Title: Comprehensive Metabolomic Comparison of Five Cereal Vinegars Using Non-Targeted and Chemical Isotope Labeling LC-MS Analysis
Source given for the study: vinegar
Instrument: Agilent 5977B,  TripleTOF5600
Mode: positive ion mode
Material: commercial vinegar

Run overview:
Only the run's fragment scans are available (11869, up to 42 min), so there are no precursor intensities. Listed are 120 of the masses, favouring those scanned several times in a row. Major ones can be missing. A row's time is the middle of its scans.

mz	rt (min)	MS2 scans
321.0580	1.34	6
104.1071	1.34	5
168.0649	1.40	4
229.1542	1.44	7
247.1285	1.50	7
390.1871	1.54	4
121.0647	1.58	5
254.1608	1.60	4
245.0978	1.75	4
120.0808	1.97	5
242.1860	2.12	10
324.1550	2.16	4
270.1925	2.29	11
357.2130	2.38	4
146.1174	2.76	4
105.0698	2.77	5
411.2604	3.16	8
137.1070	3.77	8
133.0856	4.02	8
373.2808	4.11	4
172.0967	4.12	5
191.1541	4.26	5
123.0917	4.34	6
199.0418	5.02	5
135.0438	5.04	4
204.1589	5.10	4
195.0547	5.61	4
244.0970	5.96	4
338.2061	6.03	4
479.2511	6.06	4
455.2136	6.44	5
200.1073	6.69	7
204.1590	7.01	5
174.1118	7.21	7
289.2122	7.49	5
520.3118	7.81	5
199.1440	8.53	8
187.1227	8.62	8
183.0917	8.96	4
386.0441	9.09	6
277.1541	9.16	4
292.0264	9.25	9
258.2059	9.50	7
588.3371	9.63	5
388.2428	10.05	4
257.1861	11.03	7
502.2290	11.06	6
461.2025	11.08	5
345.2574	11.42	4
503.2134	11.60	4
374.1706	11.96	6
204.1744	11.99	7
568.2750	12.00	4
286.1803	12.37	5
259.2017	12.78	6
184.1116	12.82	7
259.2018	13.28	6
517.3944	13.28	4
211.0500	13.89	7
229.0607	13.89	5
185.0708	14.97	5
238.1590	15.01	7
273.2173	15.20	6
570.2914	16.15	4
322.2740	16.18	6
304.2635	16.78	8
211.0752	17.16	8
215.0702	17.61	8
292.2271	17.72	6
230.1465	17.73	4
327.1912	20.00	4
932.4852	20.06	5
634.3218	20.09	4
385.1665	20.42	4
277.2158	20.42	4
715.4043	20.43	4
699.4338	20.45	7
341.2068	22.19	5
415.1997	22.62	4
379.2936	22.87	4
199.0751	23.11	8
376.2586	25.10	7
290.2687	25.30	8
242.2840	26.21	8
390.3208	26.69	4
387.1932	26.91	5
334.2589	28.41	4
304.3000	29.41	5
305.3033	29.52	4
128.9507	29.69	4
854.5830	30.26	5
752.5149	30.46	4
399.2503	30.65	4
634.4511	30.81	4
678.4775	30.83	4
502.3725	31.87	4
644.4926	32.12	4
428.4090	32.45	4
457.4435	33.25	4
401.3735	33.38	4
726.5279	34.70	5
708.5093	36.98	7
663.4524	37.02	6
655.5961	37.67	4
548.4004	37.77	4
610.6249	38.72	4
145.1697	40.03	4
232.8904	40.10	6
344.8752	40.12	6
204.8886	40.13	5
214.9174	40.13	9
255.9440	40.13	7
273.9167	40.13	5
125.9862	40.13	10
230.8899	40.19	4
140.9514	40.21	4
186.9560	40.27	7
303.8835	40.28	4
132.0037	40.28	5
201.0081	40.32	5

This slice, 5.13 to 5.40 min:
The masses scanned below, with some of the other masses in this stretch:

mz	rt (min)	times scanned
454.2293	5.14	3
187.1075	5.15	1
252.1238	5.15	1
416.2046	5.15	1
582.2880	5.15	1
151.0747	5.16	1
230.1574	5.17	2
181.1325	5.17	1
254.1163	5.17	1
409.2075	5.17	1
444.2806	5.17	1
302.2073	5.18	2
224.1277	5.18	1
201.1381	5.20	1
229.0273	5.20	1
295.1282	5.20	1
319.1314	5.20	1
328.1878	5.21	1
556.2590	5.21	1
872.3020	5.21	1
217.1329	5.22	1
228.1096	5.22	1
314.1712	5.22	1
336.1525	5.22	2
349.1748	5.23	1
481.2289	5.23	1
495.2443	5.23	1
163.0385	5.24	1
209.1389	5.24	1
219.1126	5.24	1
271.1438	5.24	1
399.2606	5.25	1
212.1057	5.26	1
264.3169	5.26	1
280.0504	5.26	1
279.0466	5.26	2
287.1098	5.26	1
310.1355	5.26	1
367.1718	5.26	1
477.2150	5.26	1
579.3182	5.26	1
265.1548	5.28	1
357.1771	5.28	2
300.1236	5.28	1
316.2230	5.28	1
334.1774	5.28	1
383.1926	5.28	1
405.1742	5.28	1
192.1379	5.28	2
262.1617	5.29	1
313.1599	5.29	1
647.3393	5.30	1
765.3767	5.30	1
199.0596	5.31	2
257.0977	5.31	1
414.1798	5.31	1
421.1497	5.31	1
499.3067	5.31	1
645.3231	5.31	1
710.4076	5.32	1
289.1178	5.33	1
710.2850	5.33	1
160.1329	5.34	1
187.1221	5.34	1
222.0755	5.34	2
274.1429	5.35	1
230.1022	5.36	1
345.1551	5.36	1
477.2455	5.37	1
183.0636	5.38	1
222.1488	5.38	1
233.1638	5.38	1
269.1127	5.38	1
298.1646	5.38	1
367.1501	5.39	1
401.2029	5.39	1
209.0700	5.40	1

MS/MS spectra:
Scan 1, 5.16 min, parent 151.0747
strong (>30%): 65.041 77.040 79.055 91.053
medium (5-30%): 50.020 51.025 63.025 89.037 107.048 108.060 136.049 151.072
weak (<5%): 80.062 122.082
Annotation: The ion is C9H11O2+. (p = 0.94).
Fragment ions:
77.040 = C6H5+ loss of C3H6O2
79.055 = C6H7+ loss of C3H4O2
89.037 = C7H5+ loss of C2H6O2
91.053 = C7H7+ loss of C2H4O2

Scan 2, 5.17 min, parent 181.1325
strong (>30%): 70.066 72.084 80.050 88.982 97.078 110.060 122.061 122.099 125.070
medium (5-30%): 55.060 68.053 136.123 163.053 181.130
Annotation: Losses from the precursor: C4H8 to 125.070. Fragments with one fitting formula: 122.061 C7H8NO+, 80.050 C5H6N+, 70.066 C4H8N+. Formula: undetermined. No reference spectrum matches.

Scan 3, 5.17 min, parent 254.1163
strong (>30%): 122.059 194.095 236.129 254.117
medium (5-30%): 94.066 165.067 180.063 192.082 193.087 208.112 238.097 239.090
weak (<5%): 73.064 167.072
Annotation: Tentative composition C16H16NO2+. This ion alone may not settle the call. (p = 0.80).
Fragment ions:
73.064 = C4H9O+
94.066 = C6H8N+
122.059 = C7H8NO+
192.082 = C14H10N+ loss of C2H6O2
208.112 = C15H14N+ loss of CH2O2
254.117 = C16H16NO2+ (precursor)

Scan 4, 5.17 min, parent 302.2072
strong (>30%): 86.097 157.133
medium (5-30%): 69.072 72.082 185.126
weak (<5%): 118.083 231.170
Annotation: [M+H]+ of C14H27N3O4; a weak lead is Ala-Ile-Val, CCC(C)C(NC(=O)C(C)N)C(=O)NC(C(=O)O)C(C)C or something close to it. (p = 0.59).
Fragment ions:
86.097 = C5H12N+
157.133 = C8H17N2O+
231.170 = C11H23N2O3+ loss of C3H5NO

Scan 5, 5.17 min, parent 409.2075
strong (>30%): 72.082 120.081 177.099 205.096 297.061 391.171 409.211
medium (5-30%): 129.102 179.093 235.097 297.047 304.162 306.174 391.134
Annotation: Tentative composition C19H29N4O6+. (p = 0.68).
Ranked candidates for C19H28N4O6 [M+H]+:
19% CC(C)C(NC(=O)C(CO)NC(=O)CNC(=O)C(N)Cc1ccccc1)C(=O)O
3% CC(C)C(NC(=O)CNC(=O)C(N)Cc1ccccc1)C(=O)NC(CO)C(=O)O (in silico)
78% something else
Fragment ions:
120.081 = C8H10N+
129.102 = C6H13N2O+
235.097 = C13H15O4+
409.211 = C19H29N4O6+ (precursor)

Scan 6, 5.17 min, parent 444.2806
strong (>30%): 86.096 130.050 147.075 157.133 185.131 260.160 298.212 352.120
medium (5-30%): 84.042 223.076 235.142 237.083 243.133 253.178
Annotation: Likely formula C20H37N5O6 ([M+H]+, ion C20H38N5O6+). (p = 0.96).
Fragment ions:
86.096 = C5H12N+
130.050 = C5H8NO3+
157.133 = C8H17N2O+
223.076 = C15H11O2+
237.083 = C6H13N4O6+
243.133 = C11H19N2O4+
253.178 = C10H25N2O5+
260.160 = C11H22N3O4+
298.212 = C15H28N3O3+

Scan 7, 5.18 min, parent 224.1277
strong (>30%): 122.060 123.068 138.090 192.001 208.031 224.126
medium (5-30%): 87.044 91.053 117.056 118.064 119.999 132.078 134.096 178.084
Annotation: The ion is C12H18NO3+. (p = 1.00).
Fragment ions:
87.044 = C4H7O2+
117.056 = C5H9O3+
118.064 = C8H8N+
122.060 = C7H8NO+
134.096 = C9H12N+ loss of C3H6O3
138.090 = C8H12NO+ loss of C4H6O2
224.126 = C12H18NO3+ (precursor)

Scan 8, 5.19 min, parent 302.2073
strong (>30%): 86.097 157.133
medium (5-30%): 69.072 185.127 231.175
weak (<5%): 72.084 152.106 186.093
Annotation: [M+H]+ of C14H27N3O4; a weak lead is Ala-Ile-Val, CCC(C)C(NC(=O)C(C)N)C(=O)NC(C(=O)O)C(C)C or something close to it. (p = 0.59).
Fragment ions:
86.097 = C5H12N+
157.133 = C8H17N2O+
185.127 = C9H17N2O2+

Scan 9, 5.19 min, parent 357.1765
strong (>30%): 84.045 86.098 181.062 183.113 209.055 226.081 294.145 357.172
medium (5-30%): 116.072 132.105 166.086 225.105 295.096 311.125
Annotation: Likely formula C15H24N4O6 ([M+H]+, ion C15H25N4O6+). (p = 0.92).
Fragment ions:
84.045 = C4H6NO+
86.098 = C5H12N+
116.072 = C5H10NO2+
166.086 = C9H12NO2+
181.062 = C8H9N2O3+
183.113 = C9H15N2O2+
209.055 = C9H9N2O4+
294.145 = C14H20N3O4+ loss of CH5NO2
311.125 = C14H19N2O6+ loss of CH6N2

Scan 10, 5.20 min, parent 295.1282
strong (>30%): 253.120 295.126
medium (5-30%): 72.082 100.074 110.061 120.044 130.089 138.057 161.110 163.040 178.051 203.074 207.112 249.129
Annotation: Losses from the precursor: C2H2O to 253.120. Fragments with one fitting formula: 110.061 C6H8NO+, 72.082 C4H10N+. Formula: undetermined. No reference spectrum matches.

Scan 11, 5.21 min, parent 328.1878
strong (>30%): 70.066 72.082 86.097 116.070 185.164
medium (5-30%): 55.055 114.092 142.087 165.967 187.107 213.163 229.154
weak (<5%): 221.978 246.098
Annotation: Fragments with one fitting formula: 142.087 C7H12NO2+, 116.070 C5H10NO2+, 114.092 C6H12NO+, 86.097 C5H12N+, 72.082 C4H10N+, 70.066 C4H8N+, 55.055 C4H7+. Formula: undetermined. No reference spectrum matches.

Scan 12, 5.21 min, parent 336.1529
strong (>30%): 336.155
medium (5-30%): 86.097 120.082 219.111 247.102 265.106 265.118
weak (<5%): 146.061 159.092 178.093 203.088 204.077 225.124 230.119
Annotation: Fragments with one fitting formula: 86.097 C5H12N+. Formula: undetermined. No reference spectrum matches.

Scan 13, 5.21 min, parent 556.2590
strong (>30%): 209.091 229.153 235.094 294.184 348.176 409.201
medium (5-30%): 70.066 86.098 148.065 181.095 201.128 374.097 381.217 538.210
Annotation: Likely formula C24H37N5O10 ([M+H]+, ion C24H38N5O10+). (p = 0.95). Likely class: Polypeptides.
Fragment ions:
70.066 = C4H8N+
201.128 = C14H17O+
235.094 = C8H15N2O6+
374.097 = C12H16N5O9+
381.217 = C23H29N2O3+

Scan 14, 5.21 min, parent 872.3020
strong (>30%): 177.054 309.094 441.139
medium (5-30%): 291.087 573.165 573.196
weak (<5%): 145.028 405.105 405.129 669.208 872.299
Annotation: Likely formula C35H50O24 ([M+NH4]+, ion C35H54NO24+).

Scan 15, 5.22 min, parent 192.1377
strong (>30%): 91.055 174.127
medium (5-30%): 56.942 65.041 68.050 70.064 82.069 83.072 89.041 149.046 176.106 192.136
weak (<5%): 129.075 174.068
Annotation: Likely formula C12H17NO ([M+H]+, ion C12H18NO+). (p = 0.95).
Fragment ions:
68.050 = C4H6N+
70.064 = C4H8N+
91.055 = C7H7+
174.127 = C12H16N+ loss of H2O
176.106 = C11H14NO+ loss of CH4

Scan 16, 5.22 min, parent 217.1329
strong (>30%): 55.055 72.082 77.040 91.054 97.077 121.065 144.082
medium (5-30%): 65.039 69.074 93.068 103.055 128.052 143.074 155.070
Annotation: Likely formula C13H16N2O ([M+H]+, ion C13H17N2O+). (p = 0.78).
Fragment ions:
55.055 = C4H7+
65.039 = C5H5+
72.082 = C4H10N+
77.040 = C6H5+
91.054 = C7H7+
97.077 = C5H9N2+
103.055 = C8H7+
121.065 = C8H9O+ loss of C5H8N2
144.082 = C10H10N+ loss of C3H7NO

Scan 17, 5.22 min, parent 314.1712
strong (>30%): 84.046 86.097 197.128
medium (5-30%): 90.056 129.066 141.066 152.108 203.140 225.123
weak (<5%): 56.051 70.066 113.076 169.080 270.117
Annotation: The ion is C14H24N3O5+. (p = 1.00).
Fragment ions:
84.046 = C4H6NO+
86.097 = C5H12N+
90.056 = C3H8NO2+
129.066 = C5H9N2O2+
141.066 = C6H9N2O2+
152.108 = C9H14NO+
197.128 = C10H17N2O2+
203.140 = C9H19N2O3+
225.123 = C11H17N2O3+ loss of C3H7NO2

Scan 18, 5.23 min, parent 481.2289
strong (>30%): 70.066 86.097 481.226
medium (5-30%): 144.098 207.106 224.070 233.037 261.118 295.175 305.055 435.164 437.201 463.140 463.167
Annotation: Fragments with one fitting formula: 86.097 C5H12N+, 70.066 C4H8N+. Formula: undetermined. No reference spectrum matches.

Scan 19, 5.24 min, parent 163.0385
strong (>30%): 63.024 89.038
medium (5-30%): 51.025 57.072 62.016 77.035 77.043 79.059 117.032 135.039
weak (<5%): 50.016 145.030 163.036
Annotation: Losses from the precursor: CH2O2 to 117.032, C2H2O3 to 89.038. Formula: undetermined. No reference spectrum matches.

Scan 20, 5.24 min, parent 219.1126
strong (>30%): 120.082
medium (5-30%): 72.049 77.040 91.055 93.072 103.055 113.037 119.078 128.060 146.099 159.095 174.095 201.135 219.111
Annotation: The ion is C12H15N2O2+. This scan alone may not settle the call. Much of the strong signal is not assigned to this ion.

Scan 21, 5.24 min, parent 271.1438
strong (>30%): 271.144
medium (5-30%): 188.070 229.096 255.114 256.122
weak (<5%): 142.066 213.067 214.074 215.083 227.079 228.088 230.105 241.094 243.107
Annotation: The ion is C16H19N2O2+. (p = 0.93).
Fragment ions:
142.066 = C10H8N+
188.070 = C11H10NO2+ loss of C5H9N
213.067 = C12H9N2O2+ loss of C4H10
215.083 = C12H11N2O2+ loss of C4H8
229.096 = C13H13N2O2+ loss of C3H6
255.114 = C15H15N2O2+ loss of CH4
271.144 = C16H19N2O2+ (precursor)

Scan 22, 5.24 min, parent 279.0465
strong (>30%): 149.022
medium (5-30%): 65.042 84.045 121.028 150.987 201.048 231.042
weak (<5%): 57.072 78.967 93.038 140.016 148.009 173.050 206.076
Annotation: Losses from the precursor: CH4S to 231.042. Ranked ion formulas (unconfirmed): C9H15N2O4S2+ 0.19. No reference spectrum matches.

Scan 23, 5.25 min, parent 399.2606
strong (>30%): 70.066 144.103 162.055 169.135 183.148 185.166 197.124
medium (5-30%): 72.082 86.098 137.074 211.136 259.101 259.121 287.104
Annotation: Fragments with one fitting formula: 169.135 C9H17N2O+, 72.082 C4H10N+, 70.066 C4H8N+. Formula: undetermined. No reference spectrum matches.

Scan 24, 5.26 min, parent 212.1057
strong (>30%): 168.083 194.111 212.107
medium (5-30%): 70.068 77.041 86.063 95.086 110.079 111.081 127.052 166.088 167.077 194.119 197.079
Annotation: Fragments with one fitting formula: 95.086 C7H11+. Formula: undetermined. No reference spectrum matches.

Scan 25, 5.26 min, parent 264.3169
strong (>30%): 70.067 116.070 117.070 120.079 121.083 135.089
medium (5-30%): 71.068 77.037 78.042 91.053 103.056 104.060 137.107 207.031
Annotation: Formula: undetermined. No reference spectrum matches.

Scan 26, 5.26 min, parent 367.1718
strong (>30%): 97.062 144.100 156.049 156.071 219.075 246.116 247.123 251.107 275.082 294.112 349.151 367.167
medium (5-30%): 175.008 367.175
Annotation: Formula: undetermined. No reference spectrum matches.

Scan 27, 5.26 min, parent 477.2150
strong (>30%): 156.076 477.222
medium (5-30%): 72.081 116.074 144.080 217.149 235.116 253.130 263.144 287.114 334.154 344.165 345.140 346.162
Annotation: Fragments with one fitting formula: 72.081 C4H10N+. Formula: undetermined. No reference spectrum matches.

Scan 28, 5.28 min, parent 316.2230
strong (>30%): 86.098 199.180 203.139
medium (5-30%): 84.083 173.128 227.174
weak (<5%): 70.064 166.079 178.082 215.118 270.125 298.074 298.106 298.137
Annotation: Likely formula C15H29N3O4 ([M+H]+, ion C15H30N3O4+). (p = 0.97). Likely class: Polypeptides.
Ranked candidates for C15H29N3O4 [M+H]+:
4% Ile-Ile-Ala, CCC(C)C(N)C(=O)NC(C(=O)NC(C)C(=O)O)C(C)CC
4% Leu-Leu-Ala, CC(C)CC(N)C(=O)NC(CC(C)C)C(=O)NC(C)C(=O)O
4% Ile-Leu-Ala, CCC(C)C(N)C(=O)NC(CC(C)C)C(=O)NC(C)C(=O)O
4% Leu-Ile-Ala, CCC(C)C(NC(=O)C(N)CC(C)C)C(=O)NC(C)C(=O)O
84% something else
Fragment ions:
86.098 = C5H12N+
173.128 = C8H17N2O2+
199.180 = C11H23N2O+
203.139 = C9H19N2O3+
227.174 = C12H23N2O2+ loss of C3H7NO2

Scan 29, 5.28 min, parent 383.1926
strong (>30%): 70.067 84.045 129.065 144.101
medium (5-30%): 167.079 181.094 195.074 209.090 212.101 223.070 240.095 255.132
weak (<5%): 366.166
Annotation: Likely formula C17H26N4O6 ([M+H]+, ion C17H27N4O6+). (p = 0.96). Likely class: Carboxylic acids and derivatives.
Ranked candidates for C17H26N4O6 [M+H]+:
21% CCOC(=O)C1CCCN1C(=O)C(CCC(N)=O)NC(=O)C1CCC(=O)N1 (in silico)
79% something else
Fragment ions:
84.045 = C4H6NO+
129.065 = C5H9N2O2+
181.094 = C4H13N4O4+
223.070 = C10H11N2O4+
255.132 = C7H19N4O6+

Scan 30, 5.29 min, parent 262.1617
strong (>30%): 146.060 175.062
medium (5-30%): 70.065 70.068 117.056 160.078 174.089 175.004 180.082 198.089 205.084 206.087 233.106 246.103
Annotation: Fragments with one fitting formula: 70.065 C4H8N+. Formula: undetermined. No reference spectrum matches.

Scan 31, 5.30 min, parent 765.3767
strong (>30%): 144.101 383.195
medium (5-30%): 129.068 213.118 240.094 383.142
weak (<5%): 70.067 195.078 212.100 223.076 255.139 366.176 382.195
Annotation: Appears at about the same time as scan 29, and the two masses fit one molecule, C17H26N4O6, as [M+H]+ there and [2M+H]+ here. That would make the ion C34H53N8O12+.
Fragment ions:
144.101 = C7H14NO2+
213.118 = C5H17N4O5+
240.094 = C5H14N5O6+
255.139 = C17H19O2+

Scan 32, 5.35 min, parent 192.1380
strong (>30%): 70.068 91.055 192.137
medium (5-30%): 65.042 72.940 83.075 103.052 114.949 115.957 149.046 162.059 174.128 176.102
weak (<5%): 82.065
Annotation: Likely formula C12H17NO ([M+H]+, ion C12H18NO+). (p = 0.94).
Fragment ions:
82.065 = C5H8N+
91.055 = C7H7+
174.128 = C12H16N+ loss of H2O
192.137 = C12H18NO+ (precursor)

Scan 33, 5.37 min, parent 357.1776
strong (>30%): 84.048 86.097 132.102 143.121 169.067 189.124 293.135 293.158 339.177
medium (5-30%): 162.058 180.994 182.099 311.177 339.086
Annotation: Fragments with one fitting formula: 86.097 C5H12N+. Formula: undetermined. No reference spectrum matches.

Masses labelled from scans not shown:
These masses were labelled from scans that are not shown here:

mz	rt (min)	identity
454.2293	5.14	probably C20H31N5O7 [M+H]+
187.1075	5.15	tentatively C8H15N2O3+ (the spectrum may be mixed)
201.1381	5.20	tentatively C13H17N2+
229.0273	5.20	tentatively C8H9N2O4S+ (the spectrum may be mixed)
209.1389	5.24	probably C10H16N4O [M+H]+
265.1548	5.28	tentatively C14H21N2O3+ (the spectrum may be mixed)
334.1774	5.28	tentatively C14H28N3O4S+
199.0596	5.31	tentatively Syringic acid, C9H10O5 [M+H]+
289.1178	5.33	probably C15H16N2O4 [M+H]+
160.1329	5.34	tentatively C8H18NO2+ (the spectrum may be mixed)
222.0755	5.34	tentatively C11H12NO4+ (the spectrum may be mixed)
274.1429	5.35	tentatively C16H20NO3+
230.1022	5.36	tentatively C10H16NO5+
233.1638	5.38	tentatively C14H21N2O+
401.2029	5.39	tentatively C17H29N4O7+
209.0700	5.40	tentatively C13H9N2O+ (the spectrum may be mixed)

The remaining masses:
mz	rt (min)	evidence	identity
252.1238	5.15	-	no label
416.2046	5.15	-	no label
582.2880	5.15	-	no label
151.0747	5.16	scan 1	C9H11O2+
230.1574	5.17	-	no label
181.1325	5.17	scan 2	no label
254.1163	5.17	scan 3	tentatively C16H16NO2+
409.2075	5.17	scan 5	tentatively C19H29N4O6+
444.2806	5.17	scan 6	probably C20H37N5O6 [M+H]+
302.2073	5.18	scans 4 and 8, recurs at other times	tentatively Ala-Ile-Val or an isomer, C14H27N3O4 [M+H]+ (perhaps background, or a peak's tail)
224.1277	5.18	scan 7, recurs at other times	C12H18NO3+ (perhaps background, or a peak's tail)
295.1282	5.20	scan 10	no label
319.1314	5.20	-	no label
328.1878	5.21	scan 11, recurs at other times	no label (perhaps background, or a peak's tail)
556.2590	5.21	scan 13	probably C24H37N5O10 [M+H]+
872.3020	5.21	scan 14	probably C35H50O24 [M+NH4]+
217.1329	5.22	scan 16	probably C13H16N2O [M+H]+
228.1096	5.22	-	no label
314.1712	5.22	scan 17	C14H24N3O5+
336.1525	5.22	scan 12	no label
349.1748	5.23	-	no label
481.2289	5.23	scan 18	no label
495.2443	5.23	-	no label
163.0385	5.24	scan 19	no label
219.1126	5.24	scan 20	probably C12H15N2O2+ (the spectrum may be mixed)
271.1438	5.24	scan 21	C16H19N2O2+
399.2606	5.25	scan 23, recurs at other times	no label (perhaps background, or a peak's tail)
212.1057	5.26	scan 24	no label
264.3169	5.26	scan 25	no label
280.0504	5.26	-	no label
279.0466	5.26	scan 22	no label
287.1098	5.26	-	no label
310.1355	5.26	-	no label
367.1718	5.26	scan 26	no label
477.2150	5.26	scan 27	no label
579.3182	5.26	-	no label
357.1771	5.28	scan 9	probably C15H24N4O6 [M+H]+
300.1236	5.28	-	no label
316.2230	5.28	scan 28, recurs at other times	probably C15H29N3O4 [M+H]+ (perhaps background, or a peak's tail)
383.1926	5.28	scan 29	probably C17H26N4O6 [M+H]+
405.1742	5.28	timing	probably [M+Na]+ of the molecule that gives 383.1926 (C17H26N4O6)
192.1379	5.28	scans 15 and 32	probably C12H17NO [M+H]+
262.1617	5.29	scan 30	no label
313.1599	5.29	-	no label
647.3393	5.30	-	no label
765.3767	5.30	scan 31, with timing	probably [2M+H]+ of the molecule that gives 383.1926 (C17H26N4O6)
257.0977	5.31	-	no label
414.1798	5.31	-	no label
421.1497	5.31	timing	probably [M+K]+ of the molecule that gives 383.1926 (C17H26N4O6)
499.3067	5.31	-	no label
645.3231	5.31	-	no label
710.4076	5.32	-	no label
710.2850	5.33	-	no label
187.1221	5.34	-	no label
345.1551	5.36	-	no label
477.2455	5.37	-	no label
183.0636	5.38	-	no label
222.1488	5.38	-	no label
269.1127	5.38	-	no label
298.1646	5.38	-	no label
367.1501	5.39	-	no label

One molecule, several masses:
- At 5.28 min, 4 masses probably come from one molecule, C17H26N4O6: 383.1926 [M+H]+, 405.1742 [M+Na]+, 421.1497 [M+K]+ and 765.3767 [2M+H]+.